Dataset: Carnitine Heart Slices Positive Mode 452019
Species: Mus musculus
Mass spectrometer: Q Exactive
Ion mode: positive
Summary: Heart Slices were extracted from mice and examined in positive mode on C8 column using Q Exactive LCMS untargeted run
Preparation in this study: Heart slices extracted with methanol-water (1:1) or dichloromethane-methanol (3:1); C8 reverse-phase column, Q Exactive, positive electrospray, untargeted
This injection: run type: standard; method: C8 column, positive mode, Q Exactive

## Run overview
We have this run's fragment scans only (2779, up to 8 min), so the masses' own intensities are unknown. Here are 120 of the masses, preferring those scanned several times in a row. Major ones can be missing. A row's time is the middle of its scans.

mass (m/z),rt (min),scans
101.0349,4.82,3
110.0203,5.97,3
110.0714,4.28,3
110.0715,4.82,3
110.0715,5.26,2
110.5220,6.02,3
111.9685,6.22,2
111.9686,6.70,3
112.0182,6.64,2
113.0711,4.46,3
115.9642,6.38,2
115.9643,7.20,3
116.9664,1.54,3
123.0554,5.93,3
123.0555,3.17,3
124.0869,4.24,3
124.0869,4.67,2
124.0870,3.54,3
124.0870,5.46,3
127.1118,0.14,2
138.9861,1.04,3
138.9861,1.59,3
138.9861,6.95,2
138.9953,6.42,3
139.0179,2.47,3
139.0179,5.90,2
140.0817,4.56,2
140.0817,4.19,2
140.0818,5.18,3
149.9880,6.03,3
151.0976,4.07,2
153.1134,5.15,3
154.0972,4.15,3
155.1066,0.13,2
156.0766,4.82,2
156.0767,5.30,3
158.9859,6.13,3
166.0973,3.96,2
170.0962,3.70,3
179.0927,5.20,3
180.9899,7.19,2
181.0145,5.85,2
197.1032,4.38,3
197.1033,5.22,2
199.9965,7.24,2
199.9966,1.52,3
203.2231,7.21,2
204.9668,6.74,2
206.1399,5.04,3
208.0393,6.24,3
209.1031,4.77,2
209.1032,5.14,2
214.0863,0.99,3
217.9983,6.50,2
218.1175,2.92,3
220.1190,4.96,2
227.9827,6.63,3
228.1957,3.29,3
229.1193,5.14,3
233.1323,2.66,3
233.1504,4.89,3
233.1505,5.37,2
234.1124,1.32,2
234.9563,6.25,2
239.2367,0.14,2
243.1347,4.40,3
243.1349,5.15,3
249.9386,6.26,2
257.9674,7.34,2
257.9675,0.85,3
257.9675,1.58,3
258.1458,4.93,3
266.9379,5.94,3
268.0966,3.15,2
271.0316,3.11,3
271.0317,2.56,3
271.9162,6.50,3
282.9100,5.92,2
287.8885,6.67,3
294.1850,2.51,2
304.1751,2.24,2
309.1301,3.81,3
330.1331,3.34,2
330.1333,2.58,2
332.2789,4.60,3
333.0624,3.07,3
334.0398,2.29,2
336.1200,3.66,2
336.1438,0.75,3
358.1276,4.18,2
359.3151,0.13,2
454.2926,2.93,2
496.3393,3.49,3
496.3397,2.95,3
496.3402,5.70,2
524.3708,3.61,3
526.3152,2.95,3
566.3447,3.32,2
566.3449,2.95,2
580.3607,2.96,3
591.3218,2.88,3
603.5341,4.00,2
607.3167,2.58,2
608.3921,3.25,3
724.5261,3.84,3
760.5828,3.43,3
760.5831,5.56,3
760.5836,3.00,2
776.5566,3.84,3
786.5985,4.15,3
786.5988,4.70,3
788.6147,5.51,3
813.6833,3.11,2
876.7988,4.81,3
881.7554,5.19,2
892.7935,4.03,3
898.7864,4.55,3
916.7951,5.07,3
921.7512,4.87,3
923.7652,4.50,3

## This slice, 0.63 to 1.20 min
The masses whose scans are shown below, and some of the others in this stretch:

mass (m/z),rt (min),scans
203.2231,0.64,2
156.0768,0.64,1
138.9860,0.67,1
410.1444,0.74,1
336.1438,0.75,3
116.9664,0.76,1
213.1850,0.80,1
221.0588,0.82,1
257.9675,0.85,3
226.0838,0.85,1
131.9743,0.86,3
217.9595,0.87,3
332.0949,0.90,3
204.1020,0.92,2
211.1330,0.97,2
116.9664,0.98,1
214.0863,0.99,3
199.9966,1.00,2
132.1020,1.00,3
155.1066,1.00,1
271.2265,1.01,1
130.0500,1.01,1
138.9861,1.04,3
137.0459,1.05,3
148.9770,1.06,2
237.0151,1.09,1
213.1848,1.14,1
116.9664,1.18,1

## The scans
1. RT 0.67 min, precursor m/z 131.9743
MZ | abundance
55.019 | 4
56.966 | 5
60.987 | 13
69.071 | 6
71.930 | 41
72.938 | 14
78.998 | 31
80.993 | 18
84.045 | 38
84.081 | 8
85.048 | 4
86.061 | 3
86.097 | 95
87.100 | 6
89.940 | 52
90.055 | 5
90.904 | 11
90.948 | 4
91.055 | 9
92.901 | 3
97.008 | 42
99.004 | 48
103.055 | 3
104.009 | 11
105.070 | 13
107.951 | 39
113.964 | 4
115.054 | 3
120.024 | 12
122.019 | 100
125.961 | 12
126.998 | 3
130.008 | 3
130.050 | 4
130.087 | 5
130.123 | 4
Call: Unassigned.

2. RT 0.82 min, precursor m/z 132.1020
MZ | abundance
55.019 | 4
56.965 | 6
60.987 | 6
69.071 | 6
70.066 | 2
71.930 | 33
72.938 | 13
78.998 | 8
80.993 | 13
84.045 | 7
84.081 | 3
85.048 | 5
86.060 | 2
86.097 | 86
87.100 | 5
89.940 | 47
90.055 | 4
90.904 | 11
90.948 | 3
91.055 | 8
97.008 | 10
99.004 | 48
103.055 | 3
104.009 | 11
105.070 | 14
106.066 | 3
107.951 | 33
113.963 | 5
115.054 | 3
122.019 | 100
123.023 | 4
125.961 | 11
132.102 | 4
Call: C6H14NO2+; most likely C6H13NO2 as [M+H]+. No structure assigned. Much of the strong signal is not assigned to this ion.

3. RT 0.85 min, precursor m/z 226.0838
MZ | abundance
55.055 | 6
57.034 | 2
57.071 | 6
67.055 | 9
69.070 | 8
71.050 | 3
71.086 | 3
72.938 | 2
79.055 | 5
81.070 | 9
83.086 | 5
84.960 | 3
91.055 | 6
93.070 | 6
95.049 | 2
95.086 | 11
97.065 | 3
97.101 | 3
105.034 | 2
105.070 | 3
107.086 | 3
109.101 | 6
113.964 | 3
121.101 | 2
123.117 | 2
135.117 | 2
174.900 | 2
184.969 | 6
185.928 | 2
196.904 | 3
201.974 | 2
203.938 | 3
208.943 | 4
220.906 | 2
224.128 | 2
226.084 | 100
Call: Ion formula probably C12H13NNaO2+. Another ion of the same compound would help confirm this.
Peak assignments: m/z 226.084 C12H13NNaO2+ (precursor); m/z 121.101 C9H13+ loss of C3NNaO2; m/z 107.086 C8H11+ loss of C4H2NNaO2; m/z 105.070 C8H9+ loss of C4H4NNaO2; m/z 105.034 C7H5O+ loss of C5H8NNaO; m/z 97.065 C6H9O+ loss of C6H4NNaO; m/z 95.086 C7H11+ loss of C5H2NNaO2; m/z 95.049 C6H7O+ loss of C6H6NNaO; m/z 93.070 C7H9+ loss of C5H4NNaO2; m/z 91.055 C7H7+ loss of C5H6NNaO2; m/z 83.086 C6H11+ loss of C6H2NNaO2; m/z 81.070 C6H9+ loss of C6H4NNaO2; m/z 79.055 C6H7+ loss of C6H6NNaO2; m/z 71.050 C4H7O+ loss of C8H6NNaO; m/z 69.070 C5H9+ loss of C7H4NNaO2; m/z 67.055 C5H7+ loss of C7H6NNaO2; m/z 57.071 C4H9+ loss of C8H4NNaO2; m/z 57.034 C3H5O+ loss of C9H8NNaO; m/z 55.055 C4H7+ loss of C8H6NNaO2

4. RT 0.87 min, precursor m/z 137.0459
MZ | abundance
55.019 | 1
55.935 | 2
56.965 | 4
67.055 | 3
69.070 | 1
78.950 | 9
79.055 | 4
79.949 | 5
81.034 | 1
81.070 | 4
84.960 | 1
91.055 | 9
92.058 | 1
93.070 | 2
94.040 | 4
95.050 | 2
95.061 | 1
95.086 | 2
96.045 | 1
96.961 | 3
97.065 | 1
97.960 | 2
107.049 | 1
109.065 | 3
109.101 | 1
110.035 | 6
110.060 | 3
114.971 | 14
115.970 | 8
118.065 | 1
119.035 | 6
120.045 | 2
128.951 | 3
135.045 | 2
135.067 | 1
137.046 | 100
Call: Ion formula probably C5H5N4O+.

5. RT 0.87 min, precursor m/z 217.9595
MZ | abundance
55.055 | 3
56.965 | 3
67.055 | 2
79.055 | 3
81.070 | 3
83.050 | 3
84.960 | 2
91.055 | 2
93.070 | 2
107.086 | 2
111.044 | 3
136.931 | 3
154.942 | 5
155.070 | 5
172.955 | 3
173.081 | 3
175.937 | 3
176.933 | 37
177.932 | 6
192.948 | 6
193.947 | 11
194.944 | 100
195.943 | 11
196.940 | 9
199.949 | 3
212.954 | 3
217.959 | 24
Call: Likely inorganic or metal-containing ion.

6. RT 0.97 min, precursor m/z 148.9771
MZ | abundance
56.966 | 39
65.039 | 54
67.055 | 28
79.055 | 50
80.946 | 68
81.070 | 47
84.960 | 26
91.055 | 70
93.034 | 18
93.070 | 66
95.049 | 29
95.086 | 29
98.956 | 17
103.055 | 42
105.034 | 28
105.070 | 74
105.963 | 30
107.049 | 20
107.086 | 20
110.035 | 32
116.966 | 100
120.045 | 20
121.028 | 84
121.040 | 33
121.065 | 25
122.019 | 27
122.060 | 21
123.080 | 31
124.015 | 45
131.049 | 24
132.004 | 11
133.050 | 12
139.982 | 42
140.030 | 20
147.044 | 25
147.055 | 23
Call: Unassigned.

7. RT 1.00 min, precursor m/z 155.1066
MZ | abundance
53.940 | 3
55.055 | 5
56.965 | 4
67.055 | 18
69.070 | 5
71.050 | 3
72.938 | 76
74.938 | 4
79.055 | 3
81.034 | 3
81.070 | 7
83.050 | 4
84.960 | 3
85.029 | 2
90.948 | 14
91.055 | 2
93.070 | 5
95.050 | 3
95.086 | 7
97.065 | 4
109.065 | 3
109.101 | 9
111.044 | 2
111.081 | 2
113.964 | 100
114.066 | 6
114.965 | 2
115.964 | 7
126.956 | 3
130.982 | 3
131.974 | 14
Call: C9H15O2+; most likely C9H14O2 as [M+H]+. No structure assigned. Much of the strong signal is not assigned to this ion.

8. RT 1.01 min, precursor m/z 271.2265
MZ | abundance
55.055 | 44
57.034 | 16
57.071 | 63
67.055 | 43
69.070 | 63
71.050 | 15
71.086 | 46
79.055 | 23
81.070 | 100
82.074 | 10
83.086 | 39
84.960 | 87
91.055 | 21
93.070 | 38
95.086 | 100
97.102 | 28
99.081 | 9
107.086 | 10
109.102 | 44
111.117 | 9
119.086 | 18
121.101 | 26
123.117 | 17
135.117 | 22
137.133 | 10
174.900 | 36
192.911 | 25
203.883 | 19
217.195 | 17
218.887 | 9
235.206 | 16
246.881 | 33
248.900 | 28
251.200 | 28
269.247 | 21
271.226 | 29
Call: Ion formula probably C16H31O3+.
Peak assignments: m/z 271.226 C16H31O3+ (precursor); m/z 235.206 C16H27O+ loss of 2 H2O; m/z 137.133 C10H17+ loss of C6H14O3; m/z 135.117 C10H15+; m/z 123.117 C9H15+ loss of C7H16O3; m/z 121.101 C9H13+; m/z 119.086 C9H11+; m/z 111.117 C8H15+ loss of C8H16O3; m/z 109.102 C8H13+ loss of C8H18O3; m/z 107.086 C8H11+; m/z 99.081 C6H11O+ loss of C10H20O2; m/z 97.102 C7H13+ loss of C9H18O3; m/z 95.086 C7H11+ loss of C9H20O3; m/z 93.070 C7H9+; m/z 91.055 C7H7+; m/z 83.086 C6H11+ loss of C10H20O3; m/z 81.070 C6H9+ loss of C10H22O3; m/z 79.055 C6H7+; m/z 71.086 C5H11+; m/z 71.050 C4H7O+; m/z 69.070 C5H9+; m/z 67.055 C5H7+; m/z 57.071 C4H9+; m/z 57.034 C3H5O+; m/z 55.055 C4H7+

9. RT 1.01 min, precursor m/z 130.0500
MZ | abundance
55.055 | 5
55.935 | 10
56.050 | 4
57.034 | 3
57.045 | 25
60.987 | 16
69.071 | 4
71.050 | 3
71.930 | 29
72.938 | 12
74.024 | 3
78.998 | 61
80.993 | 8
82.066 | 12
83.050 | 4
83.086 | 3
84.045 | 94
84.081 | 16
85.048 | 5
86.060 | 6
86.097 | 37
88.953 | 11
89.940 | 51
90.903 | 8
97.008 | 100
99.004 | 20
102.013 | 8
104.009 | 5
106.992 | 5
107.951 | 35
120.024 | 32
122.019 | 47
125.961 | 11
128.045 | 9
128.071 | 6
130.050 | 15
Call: The ion is C5H8NO3+. This scan alone may not settle the call. Much of the strong signal is not assigned to this ion.

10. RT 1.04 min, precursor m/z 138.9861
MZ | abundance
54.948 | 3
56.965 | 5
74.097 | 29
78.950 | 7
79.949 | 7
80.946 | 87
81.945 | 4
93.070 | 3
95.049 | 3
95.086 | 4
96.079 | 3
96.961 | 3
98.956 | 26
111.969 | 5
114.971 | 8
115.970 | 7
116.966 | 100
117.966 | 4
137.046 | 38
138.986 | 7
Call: Likely inorganic or metal-containing ion.

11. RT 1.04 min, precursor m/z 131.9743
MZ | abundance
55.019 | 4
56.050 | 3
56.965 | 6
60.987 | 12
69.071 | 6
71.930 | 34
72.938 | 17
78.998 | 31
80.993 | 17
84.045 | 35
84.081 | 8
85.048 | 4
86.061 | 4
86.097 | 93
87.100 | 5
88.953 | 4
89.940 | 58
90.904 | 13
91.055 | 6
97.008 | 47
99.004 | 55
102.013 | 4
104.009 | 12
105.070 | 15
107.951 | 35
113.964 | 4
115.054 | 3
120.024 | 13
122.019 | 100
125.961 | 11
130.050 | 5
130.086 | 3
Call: No confident match or formula.

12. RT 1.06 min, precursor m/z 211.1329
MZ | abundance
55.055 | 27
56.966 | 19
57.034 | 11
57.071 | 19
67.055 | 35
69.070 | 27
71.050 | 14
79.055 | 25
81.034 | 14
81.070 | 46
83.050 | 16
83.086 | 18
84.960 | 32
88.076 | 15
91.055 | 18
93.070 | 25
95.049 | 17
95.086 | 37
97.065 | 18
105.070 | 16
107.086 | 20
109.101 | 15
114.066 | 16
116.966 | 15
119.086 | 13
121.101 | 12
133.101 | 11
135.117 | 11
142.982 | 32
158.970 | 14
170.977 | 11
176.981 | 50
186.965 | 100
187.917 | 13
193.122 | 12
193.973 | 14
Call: Ion formula probably C12H19O3+.
Peak assignments: m/z 193.122 C12H17O2+ loss of H2O; m/z 135.117 C10H15+ loss of C2H4O3; m/z 133.101 C10H13+ loss of C2H6O3; m/z 121.101 C9H13+ loss of C3H6O3; m/z 119.086 C9H11+ loss of C3H8O3; m/z 109.101 C8H13+ loss of C4H6O3; m/z 107.086 C8H11+ loss of C4H8O3; m/z 105.070 C8H9+ loss of C4H10O3; m/z 97.065 C6H9O+ loss of C6H10O2; m/z 95.086 C7H11+ loss of C5H8O3; m/z 95.049 C6H7O+ loss of C6H12O2; m/z 93.070 C7H9+ loss of C5H10O3; m/z 91.055 C7H7+ loss of C5H12O3; m/z 83.086 C6H11+ loss of C6H8O3; m/z 83.050 C5H7O+ loss of C7H12O2; m/z 81.070 C6H9+ loss of C6H10O3; m/z 81.034 C5H5O+ loss of C7H14O2; m/z 79.055 C6H7+ loss of C6H12O3; m/z 71.050 C4H7O+ loss of C8H12O2; m/z 69.070 C5H9+ loss of C7H10O3; m/z 67.055 C5H7+ loss of C7H12O3; m/z 57.071 C4H9+ loss of C8H10O3; m/z 57.034 C3H5O+ loss of C9H14O2; m/z 55.055 C4H7+ loss of C8H12O3

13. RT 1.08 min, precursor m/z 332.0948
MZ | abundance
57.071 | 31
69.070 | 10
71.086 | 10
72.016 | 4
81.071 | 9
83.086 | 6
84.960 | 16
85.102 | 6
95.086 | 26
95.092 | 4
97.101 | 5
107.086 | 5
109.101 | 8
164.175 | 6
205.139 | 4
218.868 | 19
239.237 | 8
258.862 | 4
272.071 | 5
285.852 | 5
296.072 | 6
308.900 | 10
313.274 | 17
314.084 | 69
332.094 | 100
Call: C11H19NNaO9+; most likely C11H19NO9 as [M+Na]+. No structure assigned.
Peak assignments: m/z 332.094 C11H19NNaO9+ (precursor); m/z 314.084 C11H17NNaO8+ loss of H2O; m/z 109.101 C8H13+; m/z 107.086 C8H11+; m/z 97.101 C7H13+; m/z 95.086 C7H11+; m/z 85.102 C6H13+; m/z 83.086 C6H11+; m/z 81.071 C6H9+; m/z 71.086 C5H11+; m/z 69.070 C5H9+; m/z 57.071 C4H9+

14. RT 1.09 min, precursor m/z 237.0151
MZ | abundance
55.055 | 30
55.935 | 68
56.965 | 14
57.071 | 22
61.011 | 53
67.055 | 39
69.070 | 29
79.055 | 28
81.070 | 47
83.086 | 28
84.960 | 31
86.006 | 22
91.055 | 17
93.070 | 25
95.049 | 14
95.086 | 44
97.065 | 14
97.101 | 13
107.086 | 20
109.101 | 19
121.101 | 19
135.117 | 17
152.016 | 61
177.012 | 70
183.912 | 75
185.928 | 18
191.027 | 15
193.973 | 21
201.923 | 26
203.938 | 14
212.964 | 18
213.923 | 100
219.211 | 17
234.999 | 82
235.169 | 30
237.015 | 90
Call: C10H9N2OS2+; most likely C10H8N2OS2 as [M+H]+. No structure assigned.

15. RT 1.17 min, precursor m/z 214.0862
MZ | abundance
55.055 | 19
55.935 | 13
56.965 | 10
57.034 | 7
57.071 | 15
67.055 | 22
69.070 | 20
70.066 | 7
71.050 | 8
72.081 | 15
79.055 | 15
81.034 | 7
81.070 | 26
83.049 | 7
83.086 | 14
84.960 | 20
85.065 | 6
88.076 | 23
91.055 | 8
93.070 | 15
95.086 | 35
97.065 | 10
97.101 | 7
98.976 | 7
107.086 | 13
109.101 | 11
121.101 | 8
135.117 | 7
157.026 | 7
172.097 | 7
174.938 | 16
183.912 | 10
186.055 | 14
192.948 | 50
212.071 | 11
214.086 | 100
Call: Neutral losses: C2H4 to 186.055. By mass alone: 135.117 C10H15+, 95.086 C7H11+, 93.070 C7H9+, 91.055 C7H7+, 88.076 C4H10NO+, 85.065 C5H9O+, 83.086 C6H11+, 81.070 C6H9+, 81.034 C5H5O+, 79.055 C6H7+, 72.081 C4H10N+, 71.050 C4H7O+, 70.066 C4H8N+, 69.070 C5H9+, 67.055 C5H7+, 57.071 C4H9+, 57.034 C3H5O+, 55.055 C4H7+. Commonly read as 91.055 (benzyl or tropylium), though other structures fit.

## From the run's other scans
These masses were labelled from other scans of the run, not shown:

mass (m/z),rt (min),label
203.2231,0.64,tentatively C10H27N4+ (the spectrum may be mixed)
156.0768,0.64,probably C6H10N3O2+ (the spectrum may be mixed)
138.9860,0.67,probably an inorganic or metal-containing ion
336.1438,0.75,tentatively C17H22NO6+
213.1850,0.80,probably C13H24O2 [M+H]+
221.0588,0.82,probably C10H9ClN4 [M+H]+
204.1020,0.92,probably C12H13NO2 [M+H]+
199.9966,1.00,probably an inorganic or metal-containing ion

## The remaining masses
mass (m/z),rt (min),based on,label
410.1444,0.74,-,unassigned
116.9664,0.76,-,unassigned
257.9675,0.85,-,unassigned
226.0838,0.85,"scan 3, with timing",probably [M+Na]+ of the molecule that gives 204.1020 (C12H13NO2)
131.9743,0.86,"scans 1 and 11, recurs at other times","unassigned (perhaps background, or a peak's tail)"
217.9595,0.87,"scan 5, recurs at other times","probably an inorganic or metal-containing ion (perhaps background, or a peak's tail)"
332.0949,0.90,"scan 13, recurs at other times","probably C11H19NO9 [M+Na]+ (perhaps background, or a peak's tail)"
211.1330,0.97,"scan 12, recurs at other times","tentatively C12H19O3+ (perhaps background, or a peak's tail)"
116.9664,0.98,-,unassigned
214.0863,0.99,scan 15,unassigned
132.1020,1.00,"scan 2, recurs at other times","probably C6H13NO2 [M+H]+ (the spectrum may be mixed) (perhaps background, or a peak's tail)"
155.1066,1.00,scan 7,probably C9H14O2 [M+H]+ (the spectrum may be mixed)
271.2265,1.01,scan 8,tentatively C16H31O3+
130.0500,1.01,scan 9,probably C5H8NO3+ (the spectrum may be mixed)
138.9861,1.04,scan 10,probably an inorganic or metal-containing ion
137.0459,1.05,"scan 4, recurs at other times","tentatively C5H5N4O+ (perhaps background, or a peak's tail)"
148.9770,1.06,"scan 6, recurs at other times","unassigned (perhaps background, or a peak's tail)"
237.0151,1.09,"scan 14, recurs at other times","probably C10H8N2OS2 [M+H]+ (perhaps background, or a peak's tail)"
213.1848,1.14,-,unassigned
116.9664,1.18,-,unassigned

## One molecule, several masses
- At 0.92 min, 2 masses probably come from one molecule, C12H13NO2: 204.1020 [M+H]+ and 226.0838 [M+Na]+.